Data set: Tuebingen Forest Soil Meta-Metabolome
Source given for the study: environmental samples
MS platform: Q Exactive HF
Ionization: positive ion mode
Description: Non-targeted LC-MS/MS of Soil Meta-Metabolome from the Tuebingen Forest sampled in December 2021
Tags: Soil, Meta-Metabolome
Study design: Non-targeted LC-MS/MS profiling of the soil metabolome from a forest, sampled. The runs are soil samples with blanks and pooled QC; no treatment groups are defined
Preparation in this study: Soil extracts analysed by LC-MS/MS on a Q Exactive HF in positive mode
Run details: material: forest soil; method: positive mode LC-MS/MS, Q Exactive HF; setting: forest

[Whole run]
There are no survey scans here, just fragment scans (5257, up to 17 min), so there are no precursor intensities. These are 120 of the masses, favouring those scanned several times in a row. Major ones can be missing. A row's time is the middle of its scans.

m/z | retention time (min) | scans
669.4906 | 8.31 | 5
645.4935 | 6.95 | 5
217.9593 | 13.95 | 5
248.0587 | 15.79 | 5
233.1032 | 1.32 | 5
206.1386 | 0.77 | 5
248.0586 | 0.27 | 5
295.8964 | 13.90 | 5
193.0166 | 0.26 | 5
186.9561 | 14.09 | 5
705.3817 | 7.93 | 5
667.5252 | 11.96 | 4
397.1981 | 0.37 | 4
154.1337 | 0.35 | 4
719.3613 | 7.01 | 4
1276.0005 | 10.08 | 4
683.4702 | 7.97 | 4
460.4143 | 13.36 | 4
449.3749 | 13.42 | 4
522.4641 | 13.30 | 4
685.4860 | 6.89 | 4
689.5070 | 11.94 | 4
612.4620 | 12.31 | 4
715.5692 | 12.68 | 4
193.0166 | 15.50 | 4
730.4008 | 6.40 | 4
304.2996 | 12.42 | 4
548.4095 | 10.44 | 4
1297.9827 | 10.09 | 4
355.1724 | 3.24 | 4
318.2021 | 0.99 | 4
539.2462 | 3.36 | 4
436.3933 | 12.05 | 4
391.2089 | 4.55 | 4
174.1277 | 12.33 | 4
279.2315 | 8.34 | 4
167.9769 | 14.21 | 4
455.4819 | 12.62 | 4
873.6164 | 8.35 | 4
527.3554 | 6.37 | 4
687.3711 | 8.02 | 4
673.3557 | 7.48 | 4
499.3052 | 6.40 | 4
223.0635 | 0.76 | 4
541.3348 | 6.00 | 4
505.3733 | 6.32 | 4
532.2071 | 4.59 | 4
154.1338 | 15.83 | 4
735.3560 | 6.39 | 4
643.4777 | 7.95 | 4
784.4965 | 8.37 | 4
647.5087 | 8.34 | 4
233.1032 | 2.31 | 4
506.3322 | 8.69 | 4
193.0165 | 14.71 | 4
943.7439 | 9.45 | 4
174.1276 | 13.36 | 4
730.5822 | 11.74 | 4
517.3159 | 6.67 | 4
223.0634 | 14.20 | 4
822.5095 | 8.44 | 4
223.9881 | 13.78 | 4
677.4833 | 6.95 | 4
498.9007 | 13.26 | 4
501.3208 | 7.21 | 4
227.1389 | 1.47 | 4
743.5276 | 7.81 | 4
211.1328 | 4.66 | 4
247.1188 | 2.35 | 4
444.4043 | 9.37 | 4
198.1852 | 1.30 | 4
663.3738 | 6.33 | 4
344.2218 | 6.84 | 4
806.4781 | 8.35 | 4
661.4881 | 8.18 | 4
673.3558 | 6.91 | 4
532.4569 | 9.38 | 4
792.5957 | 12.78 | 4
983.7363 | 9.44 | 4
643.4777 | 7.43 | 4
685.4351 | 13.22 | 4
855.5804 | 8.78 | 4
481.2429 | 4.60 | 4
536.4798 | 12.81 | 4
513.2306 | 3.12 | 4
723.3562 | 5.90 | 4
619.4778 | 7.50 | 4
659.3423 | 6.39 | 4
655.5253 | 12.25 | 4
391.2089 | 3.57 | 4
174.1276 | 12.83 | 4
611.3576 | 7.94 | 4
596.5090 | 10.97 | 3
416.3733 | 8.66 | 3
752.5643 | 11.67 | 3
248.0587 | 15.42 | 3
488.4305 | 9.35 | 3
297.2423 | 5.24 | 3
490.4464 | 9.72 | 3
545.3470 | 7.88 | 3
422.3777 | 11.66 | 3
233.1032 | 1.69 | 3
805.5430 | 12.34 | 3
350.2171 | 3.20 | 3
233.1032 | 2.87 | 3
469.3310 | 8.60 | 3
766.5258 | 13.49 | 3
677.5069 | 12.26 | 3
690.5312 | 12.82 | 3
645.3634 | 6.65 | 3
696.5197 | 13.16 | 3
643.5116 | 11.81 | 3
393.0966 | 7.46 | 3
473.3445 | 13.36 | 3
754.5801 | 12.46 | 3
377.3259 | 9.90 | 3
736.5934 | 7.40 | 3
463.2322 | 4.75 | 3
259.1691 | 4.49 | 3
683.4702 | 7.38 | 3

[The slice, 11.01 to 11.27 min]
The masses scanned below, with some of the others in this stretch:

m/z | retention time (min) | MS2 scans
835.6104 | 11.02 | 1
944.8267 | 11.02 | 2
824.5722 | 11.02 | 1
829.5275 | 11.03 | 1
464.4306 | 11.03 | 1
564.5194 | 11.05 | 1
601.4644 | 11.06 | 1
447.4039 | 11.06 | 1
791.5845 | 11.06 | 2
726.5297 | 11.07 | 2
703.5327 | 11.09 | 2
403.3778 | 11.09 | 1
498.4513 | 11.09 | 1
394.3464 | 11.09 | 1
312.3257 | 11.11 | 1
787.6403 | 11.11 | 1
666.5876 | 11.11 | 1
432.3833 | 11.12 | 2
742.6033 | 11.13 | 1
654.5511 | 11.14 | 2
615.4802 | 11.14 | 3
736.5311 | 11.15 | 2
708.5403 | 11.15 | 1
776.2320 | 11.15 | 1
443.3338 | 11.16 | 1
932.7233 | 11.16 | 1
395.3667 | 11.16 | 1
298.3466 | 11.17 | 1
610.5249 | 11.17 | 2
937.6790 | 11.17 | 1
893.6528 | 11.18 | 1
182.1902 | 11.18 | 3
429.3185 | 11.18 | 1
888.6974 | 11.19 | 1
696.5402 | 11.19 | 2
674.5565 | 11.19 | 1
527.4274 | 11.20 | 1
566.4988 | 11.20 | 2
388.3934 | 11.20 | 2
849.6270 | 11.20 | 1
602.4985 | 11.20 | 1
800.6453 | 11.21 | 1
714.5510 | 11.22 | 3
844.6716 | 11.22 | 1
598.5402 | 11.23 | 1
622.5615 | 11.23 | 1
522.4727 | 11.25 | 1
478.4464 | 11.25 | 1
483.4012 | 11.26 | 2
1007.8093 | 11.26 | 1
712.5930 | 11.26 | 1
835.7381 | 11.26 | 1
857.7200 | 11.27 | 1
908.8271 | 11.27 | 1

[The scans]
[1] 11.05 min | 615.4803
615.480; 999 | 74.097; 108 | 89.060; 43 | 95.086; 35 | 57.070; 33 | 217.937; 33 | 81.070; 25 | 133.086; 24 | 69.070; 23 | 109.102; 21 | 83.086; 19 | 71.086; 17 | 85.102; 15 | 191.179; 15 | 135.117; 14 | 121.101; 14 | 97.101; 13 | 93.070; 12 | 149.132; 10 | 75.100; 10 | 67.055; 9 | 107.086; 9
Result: By mass alone: 149.132 C11H17+, 109.102 C8H13+, 107.086 C8H11+, 97.101 C7H13+, 95.086 C7H11+, 93.070 C7H9+, 89.060 C4H9O2+, 85.102 C6H13+, 83.086 C6H11+, 71.086 C5H11+, 69.070 C5H9+, 57.070 C4H9+. Often a marker: 89.060 (polyethylene glycol unit); isomers are possible. No confident formula. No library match.

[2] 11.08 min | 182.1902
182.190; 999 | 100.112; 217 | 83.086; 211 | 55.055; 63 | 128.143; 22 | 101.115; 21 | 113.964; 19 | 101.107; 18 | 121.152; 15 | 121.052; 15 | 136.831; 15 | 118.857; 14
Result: The ion is C12H24N+. (p = 1.00). Class: Organonitrogen compounds.
Peak assignments:
  182.190 = precursor
  128.143 = C8H18N+ (loss of C4H6)
  100.112 = C6H14N+ (loss of C6H10)
  83.086 = C6H11+ (loss of C6H13N)
  55.055 = C4H7+

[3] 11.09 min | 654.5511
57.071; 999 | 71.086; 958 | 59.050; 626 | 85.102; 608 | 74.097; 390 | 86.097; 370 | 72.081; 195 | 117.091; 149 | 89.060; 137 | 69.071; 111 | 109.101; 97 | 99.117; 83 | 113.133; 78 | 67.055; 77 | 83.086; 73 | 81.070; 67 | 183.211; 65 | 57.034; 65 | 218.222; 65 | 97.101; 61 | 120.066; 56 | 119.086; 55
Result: Ion formula probably C35H76NO9+. (p = 0.82). Class: Organooxygen compounds.
Peak assignments:
  183.211 = C13H27+
  119.086 = C9H11+
  117.091 = C6H13O2+
  113.133 = C8H17+
  109.101 = C8H13+
  99.117 = C7H15+
  97.101 = C7H13+
  85.102 = C6H13+
  83.086 = C6H11+
  81.070 = C6H9+
  71.086 = C5H11+
  69.071 = C5H9+
  67.055 = C5H7+
  59.050 = C3H7O+
  57.071 = C4H9+
  57.034 = C3H5O+

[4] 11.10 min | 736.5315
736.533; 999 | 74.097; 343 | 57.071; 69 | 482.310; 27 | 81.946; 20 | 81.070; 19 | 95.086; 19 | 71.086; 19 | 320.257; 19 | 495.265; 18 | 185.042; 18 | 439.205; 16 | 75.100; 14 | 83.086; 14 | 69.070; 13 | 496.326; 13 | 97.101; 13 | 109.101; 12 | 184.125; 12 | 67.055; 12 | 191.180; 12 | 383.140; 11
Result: Tentatively the lipid HexCer 34:2;O3 (C40H75NO9, [M+Na]+). Another ion of the same compound would help confirm this. (p = 0.53).
Peak assignments:
  736.533 = precursor
  482.310 = C24H45NNaO7+
  320.257 = C18H35NNaO2+
  185.042 = C6H10NaO5+
  95.086 = C7H11+
  81.070 = C6H9+
  74.097 = C4H12N+
  71.086 = C5H11+
  57.071 = C4H9+

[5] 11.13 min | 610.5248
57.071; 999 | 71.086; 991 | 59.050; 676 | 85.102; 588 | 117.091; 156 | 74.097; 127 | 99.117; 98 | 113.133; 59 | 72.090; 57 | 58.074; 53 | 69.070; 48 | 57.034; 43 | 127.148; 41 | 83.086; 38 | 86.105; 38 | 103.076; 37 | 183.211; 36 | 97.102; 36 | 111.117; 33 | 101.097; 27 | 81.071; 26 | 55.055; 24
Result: Likely formula C33H68O8 ([M+NH4]+, ion C33H72NO8+). (p = 0.93). Class: Organooxygen compounds.
Peak assignments:
  127.148 = C9H19+
  117.091 = C6H13O2+
  113.133 = C8H17+
  99.117 = C7H15+
  85.102 = C6H13+
  71.086 = C5H11+
  69.070 = C5H9+
  59.050 = C3H7O+
  57.071 = C4H9+
  57.034 = C3H5O+
Chance of each structure for C33H68O8 [M+NH4]+:
  CCCCCCCCCCCCOCC(C)OCC(C)OCC(C)OCC(C)OCC(C)OCC(C)OCC(C)O (in silico) 0.09
  CCCCCCCCCCCCCCCOCC(C)OCC(C)OCC(C)OCC(C)OCCOCCOCCO 0.05
  other 0.86

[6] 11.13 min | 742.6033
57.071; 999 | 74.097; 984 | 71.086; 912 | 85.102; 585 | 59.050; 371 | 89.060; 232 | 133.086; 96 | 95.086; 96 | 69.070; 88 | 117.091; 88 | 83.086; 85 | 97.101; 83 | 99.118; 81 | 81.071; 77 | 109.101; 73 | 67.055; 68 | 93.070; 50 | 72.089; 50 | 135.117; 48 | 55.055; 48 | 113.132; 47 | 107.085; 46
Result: Ion formula probably C39H84NO11+. (p = 0.87). Class: Organooxygen compounds.
Peak assignments:
  117.091 = C6H13O2+
  113.132 = C8H17+
  109.101 = C8H13+
  107.085 = C8H11+
  99.118 = C7H15+
  97.101 = C7H13+
  95.086 = C7H11+
  93.070 = C7H9+
  85.102 = C6H13+
  83.086 = C6H11+
  81.071 = C6H9+
  71.086 = C5H11+
  69.070 = C5H9+
  67.055 = C5H7+
  59.050 = C3H7O+
  57.071 = C4H9+
  55.055 = C4H7+

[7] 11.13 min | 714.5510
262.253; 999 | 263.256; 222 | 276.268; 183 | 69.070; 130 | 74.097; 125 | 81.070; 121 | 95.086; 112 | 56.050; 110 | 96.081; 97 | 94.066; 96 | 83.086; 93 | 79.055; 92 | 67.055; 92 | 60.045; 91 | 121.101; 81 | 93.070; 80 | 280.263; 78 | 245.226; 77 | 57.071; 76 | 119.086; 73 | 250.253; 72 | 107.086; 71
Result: Appears at about the same time as scan 4, and together they fit one molecule, C40H75NO9, as [M+Na]+ there and [M+H]+ here. Tentatively the lipid HexCer 34:2;O3 (C40H75NO9, [M+H]+). (p = 0.65).
Peak assignments:
  280.263 = C18H34NO+
  276.268 = C19H34N+
  262.253 = C18H32N+
  250.253 = C17H32N+
  245.226 = C18H29+
  119.086 = C9H11+
  107.086 = C8H11+
  96.081 = C6H10N+
  95.086 = C7H11+
  94.066 = C6H8N+
  93.070 = C7H9+
  83.086 = C6H11+
  81.070 = C6H9+
  79.055 = C6H7+
  74.097 = C4H12N+
  69.070 = C5H9+
  67.055 = C5H7+
  60.045 = C2H6NO+
  57.071 = C4H9+
  56.050 = C3H6N+

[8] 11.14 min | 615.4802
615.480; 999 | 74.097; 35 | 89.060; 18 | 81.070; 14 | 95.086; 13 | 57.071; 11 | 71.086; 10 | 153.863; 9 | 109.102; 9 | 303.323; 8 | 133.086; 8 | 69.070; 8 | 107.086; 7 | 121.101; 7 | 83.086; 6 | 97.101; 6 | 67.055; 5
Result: Comes out with scan 5, and together they fit one molecule, C33H68O8, as [M+NH4]+ there and [M+Na]+ here. Going by this scan only: By mass alone: 109.102 C8H13+, 107.086 C8H11+, 97.101 C7H13+, 95.086 C7H11+, 89.060 C4H9O2+, 83.086 C6H11+, 81.070 C6H9+, 71.086 C5H11+. Often a marker: 89.060 (polyethylene glycol unit); isomers are possible. No confident formula. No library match.

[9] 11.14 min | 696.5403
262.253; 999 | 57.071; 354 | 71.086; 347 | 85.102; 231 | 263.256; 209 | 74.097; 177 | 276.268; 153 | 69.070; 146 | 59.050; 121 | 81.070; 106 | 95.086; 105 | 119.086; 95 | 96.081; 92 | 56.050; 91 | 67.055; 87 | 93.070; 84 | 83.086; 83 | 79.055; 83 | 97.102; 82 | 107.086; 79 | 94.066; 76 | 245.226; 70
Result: The ion is C40H74NO8+. (p = 1.00). Class: Sphingolipids.
Peak assignments:
  276.268 = C19H34N+
  262.253 = C18H32N+
  245.226 = C18H29+
  119.086 = C9H11+
  107.086 = C8H11+
  97.102 = C7H13+
  96.081 = C6H10N+
  95.086 = C7H11+
  94.066 = C6H8N+
  93.070 = C7H9+
  85.102 = C6H13+
  83.086 = C6H11+
  81.070 = C6H9+
  79.055 = C6H7+
  74.097 = C4H12N+
  71.086 = C5H11+
  69.070 = C5H9+
  67.055 = C5H7+
  59.050 = C3H7O+
  57.071 = C4H9+
  56.050 = C3H6N+

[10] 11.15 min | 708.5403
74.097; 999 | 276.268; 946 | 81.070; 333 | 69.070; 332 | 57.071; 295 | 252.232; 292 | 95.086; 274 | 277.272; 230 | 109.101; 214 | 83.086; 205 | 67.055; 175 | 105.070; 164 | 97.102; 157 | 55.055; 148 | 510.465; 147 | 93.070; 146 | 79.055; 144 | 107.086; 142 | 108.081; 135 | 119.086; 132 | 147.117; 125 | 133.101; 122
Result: Ion formula probably C41H74NO8+. (p = 0.77).
Peak assignments:
  276.268 = C19H34N+
  252.232 = C16H30NO+
  119.086 = C9H11+
  109.101 = C8H13+
  108.081 = C7H10N+
  107.086 = C8H11+
  105.070 = C8H9+
  97.102 = C7H13+
  95.086 = C7H11+
  93.070 = C7H9+
  83.086 = C6H11+
  81.070 = C6H9+
  79.055 = C6H7+
  74.097 = C4H12N+
  69.070 = C5H9+
  67.055 = C5H7+
  57.071 = C4H9+
  55.055 = C4H7+

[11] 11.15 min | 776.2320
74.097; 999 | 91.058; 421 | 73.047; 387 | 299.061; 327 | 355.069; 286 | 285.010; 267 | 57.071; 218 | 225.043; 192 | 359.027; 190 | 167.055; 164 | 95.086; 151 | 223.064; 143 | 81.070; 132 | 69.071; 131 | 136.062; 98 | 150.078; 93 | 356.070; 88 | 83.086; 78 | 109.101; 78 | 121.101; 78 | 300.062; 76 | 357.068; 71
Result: Likely siloxane background ion. (p = 0.95)

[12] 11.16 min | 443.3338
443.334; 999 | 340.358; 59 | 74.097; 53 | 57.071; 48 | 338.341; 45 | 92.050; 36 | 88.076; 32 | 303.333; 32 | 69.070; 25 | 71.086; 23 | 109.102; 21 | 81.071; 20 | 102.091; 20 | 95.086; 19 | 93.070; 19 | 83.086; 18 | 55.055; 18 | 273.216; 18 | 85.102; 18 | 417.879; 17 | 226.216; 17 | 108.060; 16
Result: The ion is C23H48NaO6+. Another ion of the same compound would help confirm this.

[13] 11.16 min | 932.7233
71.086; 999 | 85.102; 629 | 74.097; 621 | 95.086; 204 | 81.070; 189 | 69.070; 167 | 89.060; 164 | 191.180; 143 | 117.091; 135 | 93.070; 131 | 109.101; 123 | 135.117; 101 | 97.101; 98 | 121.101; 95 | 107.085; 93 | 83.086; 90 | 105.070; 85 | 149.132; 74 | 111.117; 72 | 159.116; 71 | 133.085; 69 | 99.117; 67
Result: Ion formula probably C48H102NO15+. A better scan would help confirm this. (p = 0.81).
Peak assignments:
  191.180 = C14H23+
  149.132 = C11H17+
  117.091 = C6H13O2+
  111.117 = C8H15+
  109.101 = C8H13+
  107.085 = C8H11+
  105.070 = C8H9+
  99.117 = C7H15+
  97.101 = C7H13+
  95.086 = C7H11+
  93.070 = C7H9+
  89.060 = C4H9O2+
  85.102 = C6H13+
  83.086 = C6H11+
  81.070 = C6H9+
  71.086 = C5H11+
  69.070 = C5H9+

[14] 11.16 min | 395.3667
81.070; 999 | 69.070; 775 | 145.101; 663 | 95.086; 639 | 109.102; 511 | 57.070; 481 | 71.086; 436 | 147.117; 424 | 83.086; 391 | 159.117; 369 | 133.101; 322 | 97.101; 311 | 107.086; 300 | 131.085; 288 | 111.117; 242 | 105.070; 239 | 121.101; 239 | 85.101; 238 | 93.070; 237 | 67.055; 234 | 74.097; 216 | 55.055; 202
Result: Likely formula C29H50O2 ([M+H-2H2O]+, ion C29H47+). (p = 0.85). Class: Steroids and steroid derivatives.
Peak assignments:
  111.117 = C8H15+
  109.102 = C8H13+
  107.086 = C8H11+
  105.070 = C8H9+
  97.101 = C7H13+
  95.086 = C7H11+
  93.070 = C7H9+
  85.101 = C6H13+
  83.086 = C6H11+
  81.070 = C6H9+
  71.086 = C5H11+
  69.070 = C5H9+
  67.055 = C5H7+
  57.070 = C4H9+
  55.055 = C4H7+

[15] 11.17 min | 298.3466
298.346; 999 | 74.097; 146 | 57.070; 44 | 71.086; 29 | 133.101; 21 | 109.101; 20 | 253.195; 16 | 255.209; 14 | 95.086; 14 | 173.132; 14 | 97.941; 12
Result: The ion is C20H44N+. (p = 1.00). Class: Organonitrogen compounds.
Peak assignments:
  298.346 = precursor
  74.097 = C4H12N+
  71.086 = C5H11+
  57.070 = C4H9+

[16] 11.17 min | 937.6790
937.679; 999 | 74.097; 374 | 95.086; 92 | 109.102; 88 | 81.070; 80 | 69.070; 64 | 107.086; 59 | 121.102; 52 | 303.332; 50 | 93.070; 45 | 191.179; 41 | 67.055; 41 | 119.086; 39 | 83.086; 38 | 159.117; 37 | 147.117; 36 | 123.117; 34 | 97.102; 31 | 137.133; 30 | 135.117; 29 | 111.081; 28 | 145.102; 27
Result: Ion formula probably C48H98NaO15+. Another ion of the same compound would help confirm this. (p = 0.64).
Peak assignments:
  937.679 = precursor
  191.179 = C14H23+
  137.133 = C10H17+
  119.086 = C9H11+
  111.081 = C7H11O+
  109.102 = C8H13+
  107.086 = C8H11+
  97.102 = C7H13+
  95.086 = C7H11+
  93.070 = C7H9+
  83.086 = C6H11+
  81.070 = C6H9+
  69.070 = C5H9+
  67.055 = C5H7+

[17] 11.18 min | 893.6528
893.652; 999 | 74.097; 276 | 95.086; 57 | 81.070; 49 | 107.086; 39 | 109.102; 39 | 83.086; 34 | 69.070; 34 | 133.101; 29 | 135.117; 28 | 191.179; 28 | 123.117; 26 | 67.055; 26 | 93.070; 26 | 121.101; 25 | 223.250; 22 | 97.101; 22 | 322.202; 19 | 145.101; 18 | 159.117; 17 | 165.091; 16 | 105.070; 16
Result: By mass alone: 165.091 C10H13O2+, 109.102 C8H13+, 107.086 C8H11+, 105.070 C8H9+, 97.101 C7H13+, 95.086 C7H11+, 93.070 C7H9+, 83.086 C6H11+. No confident formula. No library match.

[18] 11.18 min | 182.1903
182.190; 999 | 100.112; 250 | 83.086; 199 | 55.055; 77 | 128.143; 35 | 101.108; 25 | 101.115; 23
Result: The ion is C12H24N+. (p = 1.00). Class: Organonitrogen compounds.
Peak assignments:
  182.190 = precursor
  128.143 = C8H18N+ (loss of C4H6)
  100.112 = C6H14N+ (loss of C6H10)
  83.086 = C6H11+ (loss of C6H13N)
  55.055 = C4H7+

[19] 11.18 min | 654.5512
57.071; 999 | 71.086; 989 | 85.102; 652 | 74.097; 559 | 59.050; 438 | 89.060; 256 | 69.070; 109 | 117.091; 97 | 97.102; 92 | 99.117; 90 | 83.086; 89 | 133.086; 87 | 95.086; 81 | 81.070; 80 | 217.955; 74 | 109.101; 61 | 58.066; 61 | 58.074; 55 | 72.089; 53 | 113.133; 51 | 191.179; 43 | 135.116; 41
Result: Ion formula probably C35H76NO9+. (p = 0.82). Class: Organooxygen compounds.
Peak assignments:
  191.179 = C14H23+
  117.091 = C6H13O2+
  113.133 = C8H17+
  109.101 = C8H13+
  99.117 = C7H15+
  97.102 = C7H13+
  95.086 = C7H11+
  85.102 = C6H13+
  83.086 = C6H11+
  81.070 = C6H9+
  71.086 = C5H11+
  69.070 = C5H9+
  59.050 = C3H7O+
  57.071 = C4H9+

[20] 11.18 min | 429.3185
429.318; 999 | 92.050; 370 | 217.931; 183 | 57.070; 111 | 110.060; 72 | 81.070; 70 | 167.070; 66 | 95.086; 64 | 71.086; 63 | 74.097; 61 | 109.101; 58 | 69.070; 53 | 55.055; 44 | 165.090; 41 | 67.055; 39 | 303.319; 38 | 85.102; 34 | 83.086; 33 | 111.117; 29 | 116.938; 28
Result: The ion is C22H46NaO6+. Another ion of the same compound would help confirm this.

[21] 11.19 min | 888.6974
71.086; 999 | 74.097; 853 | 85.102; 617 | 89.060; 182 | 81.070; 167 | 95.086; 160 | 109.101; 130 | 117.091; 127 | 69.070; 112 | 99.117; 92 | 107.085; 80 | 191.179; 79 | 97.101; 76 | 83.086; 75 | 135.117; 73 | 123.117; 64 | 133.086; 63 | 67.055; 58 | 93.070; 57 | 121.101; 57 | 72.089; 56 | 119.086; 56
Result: By mass alone: 119.086 C9H11+, 117.091 C6H13O2+, 109.101 C8H13+, 107.085 C8H11+, 99.117 C7H15+, 97.101 C7H13+, 95.086 C7H11+, 93.070 C7H9+, 89.060 C4H9O2+, 85.102 C6H13+, 83.086 C6H11+, 81.070 C6H9+, 74.097 C4H12N+, 69.070 C5H9+, 67.055 C5H7+. Often a marker: 89.060 (polyethylene glycol unit); isomers are possible. No confident formula. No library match.

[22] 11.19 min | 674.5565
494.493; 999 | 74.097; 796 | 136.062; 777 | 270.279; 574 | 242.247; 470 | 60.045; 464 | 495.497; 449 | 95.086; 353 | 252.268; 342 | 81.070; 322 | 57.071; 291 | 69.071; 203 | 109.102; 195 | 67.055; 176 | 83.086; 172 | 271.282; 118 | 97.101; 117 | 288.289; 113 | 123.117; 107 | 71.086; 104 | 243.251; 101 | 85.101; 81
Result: Likely formula C38H75NO8 ([M+H]+, ion C38H76NO8+). (p = 0.91). Class: Sphingolipids.
Peak assignments:
  494.493 = C32H64NO2+
  288.289 = C17H38NO2+
  270.279 = C17H36NO+
  252.268 = C17H34N+
  242.247 = C15H32NO+
  109.102 = C8H13+
  97.101 = C7H13+
  95.086 = C7H11+
  85.101 = C6H13+
  83.086 = C6H11+
  81.070 = C6H9+
  74.097 = C4H12N+
  71.086 = C5H11+
  69.071 = C5H9+
  67.055 = C5H7+
  60.045 = C2H6NO+
  57.071 = C4H9+

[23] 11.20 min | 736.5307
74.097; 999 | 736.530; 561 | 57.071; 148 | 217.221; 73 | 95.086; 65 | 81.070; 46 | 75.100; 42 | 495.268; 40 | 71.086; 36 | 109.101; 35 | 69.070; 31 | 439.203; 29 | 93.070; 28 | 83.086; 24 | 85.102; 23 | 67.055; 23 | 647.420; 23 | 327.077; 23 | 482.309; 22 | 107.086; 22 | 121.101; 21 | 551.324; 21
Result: Tentatively the lipid HexCer 34:2;O3 (C40H75NO9, [M+Na]+). Another ion of the same compound would help confirm this. (p = 0.68).
Peak assignments:
  736.530 = precursor
  95.086 = C7H11+
  81.070 = C6H9+
  74.097 = C4H12N+
  57.071 = C4H9+

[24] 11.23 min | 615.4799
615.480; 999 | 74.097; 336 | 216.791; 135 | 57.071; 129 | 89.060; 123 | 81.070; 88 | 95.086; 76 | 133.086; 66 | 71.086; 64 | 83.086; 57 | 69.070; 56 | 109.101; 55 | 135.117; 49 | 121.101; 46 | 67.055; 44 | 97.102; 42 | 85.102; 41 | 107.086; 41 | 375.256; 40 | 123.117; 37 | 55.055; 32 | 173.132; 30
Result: Comes out with scan 5, and together they fit one molecule, C33H68O8, as [M+NH4]+ there and [M+Na]+ here. The ion is then C33H68NaO8+.
Peak assignments:
  615.480 = precursor
  173.132 = C13H17+
  109.101 = C8H13+
  107.086 = C8H11+
  97.102 = C7H13+
  95.086 = C7H11+
  85.102 = C6H13+
  83.086 = C6H11+
  81.070 = C6H9+
  71.086 = C5H11+
  69.070 = C5H9+
  67.055 = C5H7+
  57.071 = C4H9+
  55.055 = C4H7+

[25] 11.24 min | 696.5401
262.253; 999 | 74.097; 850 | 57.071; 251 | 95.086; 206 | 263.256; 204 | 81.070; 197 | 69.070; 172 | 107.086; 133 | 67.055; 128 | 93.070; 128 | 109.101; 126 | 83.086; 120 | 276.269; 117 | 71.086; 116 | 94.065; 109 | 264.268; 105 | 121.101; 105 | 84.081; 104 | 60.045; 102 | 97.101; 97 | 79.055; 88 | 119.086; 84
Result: Appears at about the same time as scan 22, and the two masses fit one molecule, C38H75NO8, as [M+H]+ there and [M+Na]+ here. Going by this scan only: The ion is C40H74NO8+. (p = 0.91). Class: Sphingolipids.
Peak assignments:
  276.269 = C19H34N+
  264.268 = C18H34N+
  262.253 = C18H32N+
  119.086 = C9H11+
  109.101 = C8H13+
  107.086 = C8H11+
  97.101 = C7H13+
  95.086 = C7H11+
  94.065 = C6H8N+
  93.070 = C7H9+
  84.081 = C5H10N+
  83.086 = C6H11+
  81.070 = C6H9+
  79.055 = C6H7+
  74.097 = C4H12N+
  71.086 = C5H11+
  69.070 = C5H9+
  67.055 = C5H7+
  60.045 = C2H6NO+
  57.071 = C4H9+

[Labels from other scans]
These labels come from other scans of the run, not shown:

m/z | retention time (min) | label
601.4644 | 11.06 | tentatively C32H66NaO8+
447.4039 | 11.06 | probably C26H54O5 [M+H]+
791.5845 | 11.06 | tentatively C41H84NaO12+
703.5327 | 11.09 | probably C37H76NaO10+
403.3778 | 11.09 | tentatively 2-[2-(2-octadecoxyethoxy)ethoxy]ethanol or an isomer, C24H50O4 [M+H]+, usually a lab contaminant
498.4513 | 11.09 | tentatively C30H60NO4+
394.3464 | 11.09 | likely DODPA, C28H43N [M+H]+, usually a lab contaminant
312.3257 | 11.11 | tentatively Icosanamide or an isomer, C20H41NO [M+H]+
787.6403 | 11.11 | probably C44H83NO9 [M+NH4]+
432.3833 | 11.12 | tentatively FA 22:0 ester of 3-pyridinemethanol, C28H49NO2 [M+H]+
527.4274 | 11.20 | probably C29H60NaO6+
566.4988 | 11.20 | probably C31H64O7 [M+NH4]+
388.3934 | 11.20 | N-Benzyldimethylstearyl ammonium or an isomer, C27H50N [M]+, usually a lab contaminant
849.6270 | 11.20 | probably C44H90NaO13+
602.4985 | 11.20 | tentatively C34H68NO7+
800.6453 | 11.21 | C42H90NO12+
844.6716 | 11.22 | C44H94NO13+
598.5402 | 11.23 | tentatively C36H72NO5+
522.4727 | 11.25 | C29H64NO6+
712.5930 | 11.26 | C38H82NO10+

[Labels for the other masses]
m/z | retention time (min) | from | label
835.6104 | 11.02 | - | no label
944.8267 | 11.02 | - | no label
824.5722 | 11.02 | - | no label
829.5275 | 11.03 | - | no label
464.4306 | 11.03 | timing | probably [M+NH4]+ of the molecule that gives 447.4039 (C26H54O5)
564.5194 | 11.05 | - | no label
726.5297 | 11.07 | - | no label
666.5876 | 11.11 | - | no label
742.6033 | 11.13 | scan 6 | tentatively C39H84NO11+
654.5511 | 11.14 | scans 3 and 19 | tentatively C35H76NO9+
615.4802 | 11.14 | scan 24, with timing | probably [M+Na]+ of the molecule that gives 610.5249 (C33H68O8)
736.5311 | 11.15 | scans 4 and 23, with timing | probably [M+Na]+ of the molecule that gives 714.5510 (tentatively HexCer 34:2;O3)
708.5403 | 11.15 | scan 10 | tentatively C41H74NO8+
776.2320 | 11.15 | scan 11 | probably a siloxane background ion
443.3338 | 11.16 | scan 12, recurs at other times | probably C23H48NaO6+ (perhaps background, or a peak's tail)
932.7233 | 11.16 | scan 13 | tentatively C48H102NO15+
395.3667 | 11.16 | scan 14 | probably C29H50O2 [M+H-2H2O]+
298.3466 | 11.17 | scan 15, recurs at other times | C20H44N+ (perhaps background, or a peak's tail)
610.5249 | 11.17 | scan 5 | probably C33H68O8 [M+NH4]+
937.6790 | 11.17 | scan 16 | tentatively C48H98NaO15+
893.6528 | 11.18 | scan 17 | no label
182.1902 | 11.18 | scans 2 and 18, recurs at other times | C12H24N+ (perhaps background, or a peak's tail)
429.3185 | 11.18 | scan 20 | probably C22H46NaO6+
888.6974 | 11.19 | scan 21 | no label
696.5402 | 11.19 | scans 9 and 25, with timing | probably [M+H-H2O]+ of the molecule that gives 714.5510 (tentatively HexCer 34:2;O3)
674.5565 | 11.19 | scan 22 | probably C38H75NO8 [M+H]+
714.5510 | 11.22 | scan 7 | tentatively HexCer 34:2;O3, C40H75NO9 [M+H]+
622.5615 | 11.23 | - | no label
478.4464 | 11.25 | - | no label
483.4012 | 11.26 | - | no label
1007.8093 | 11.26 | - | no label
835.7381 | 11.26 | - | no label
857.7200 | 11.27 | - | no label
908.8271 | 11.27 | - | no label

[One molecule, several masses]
- At 11.06 min, 2 masses probably come from one molecule, C26H54O5: 447.4039 [M+H]+ and 464.4306 [M+NH4]+.
- At 11.17 min, 2 masses probably come from one molecule, C33H68O8: 610.5249 [M+NH4]+ and 615.4802 [M+Na]+.
- At 11.22 min, 3 masses probably come from one molecule, tentatively HexCer 34:2;O3 (C40H75NO9): 714.5510 [M+H]+, 736.5311 [M+Na]+ and 696.5402 [M+H-H2O]+.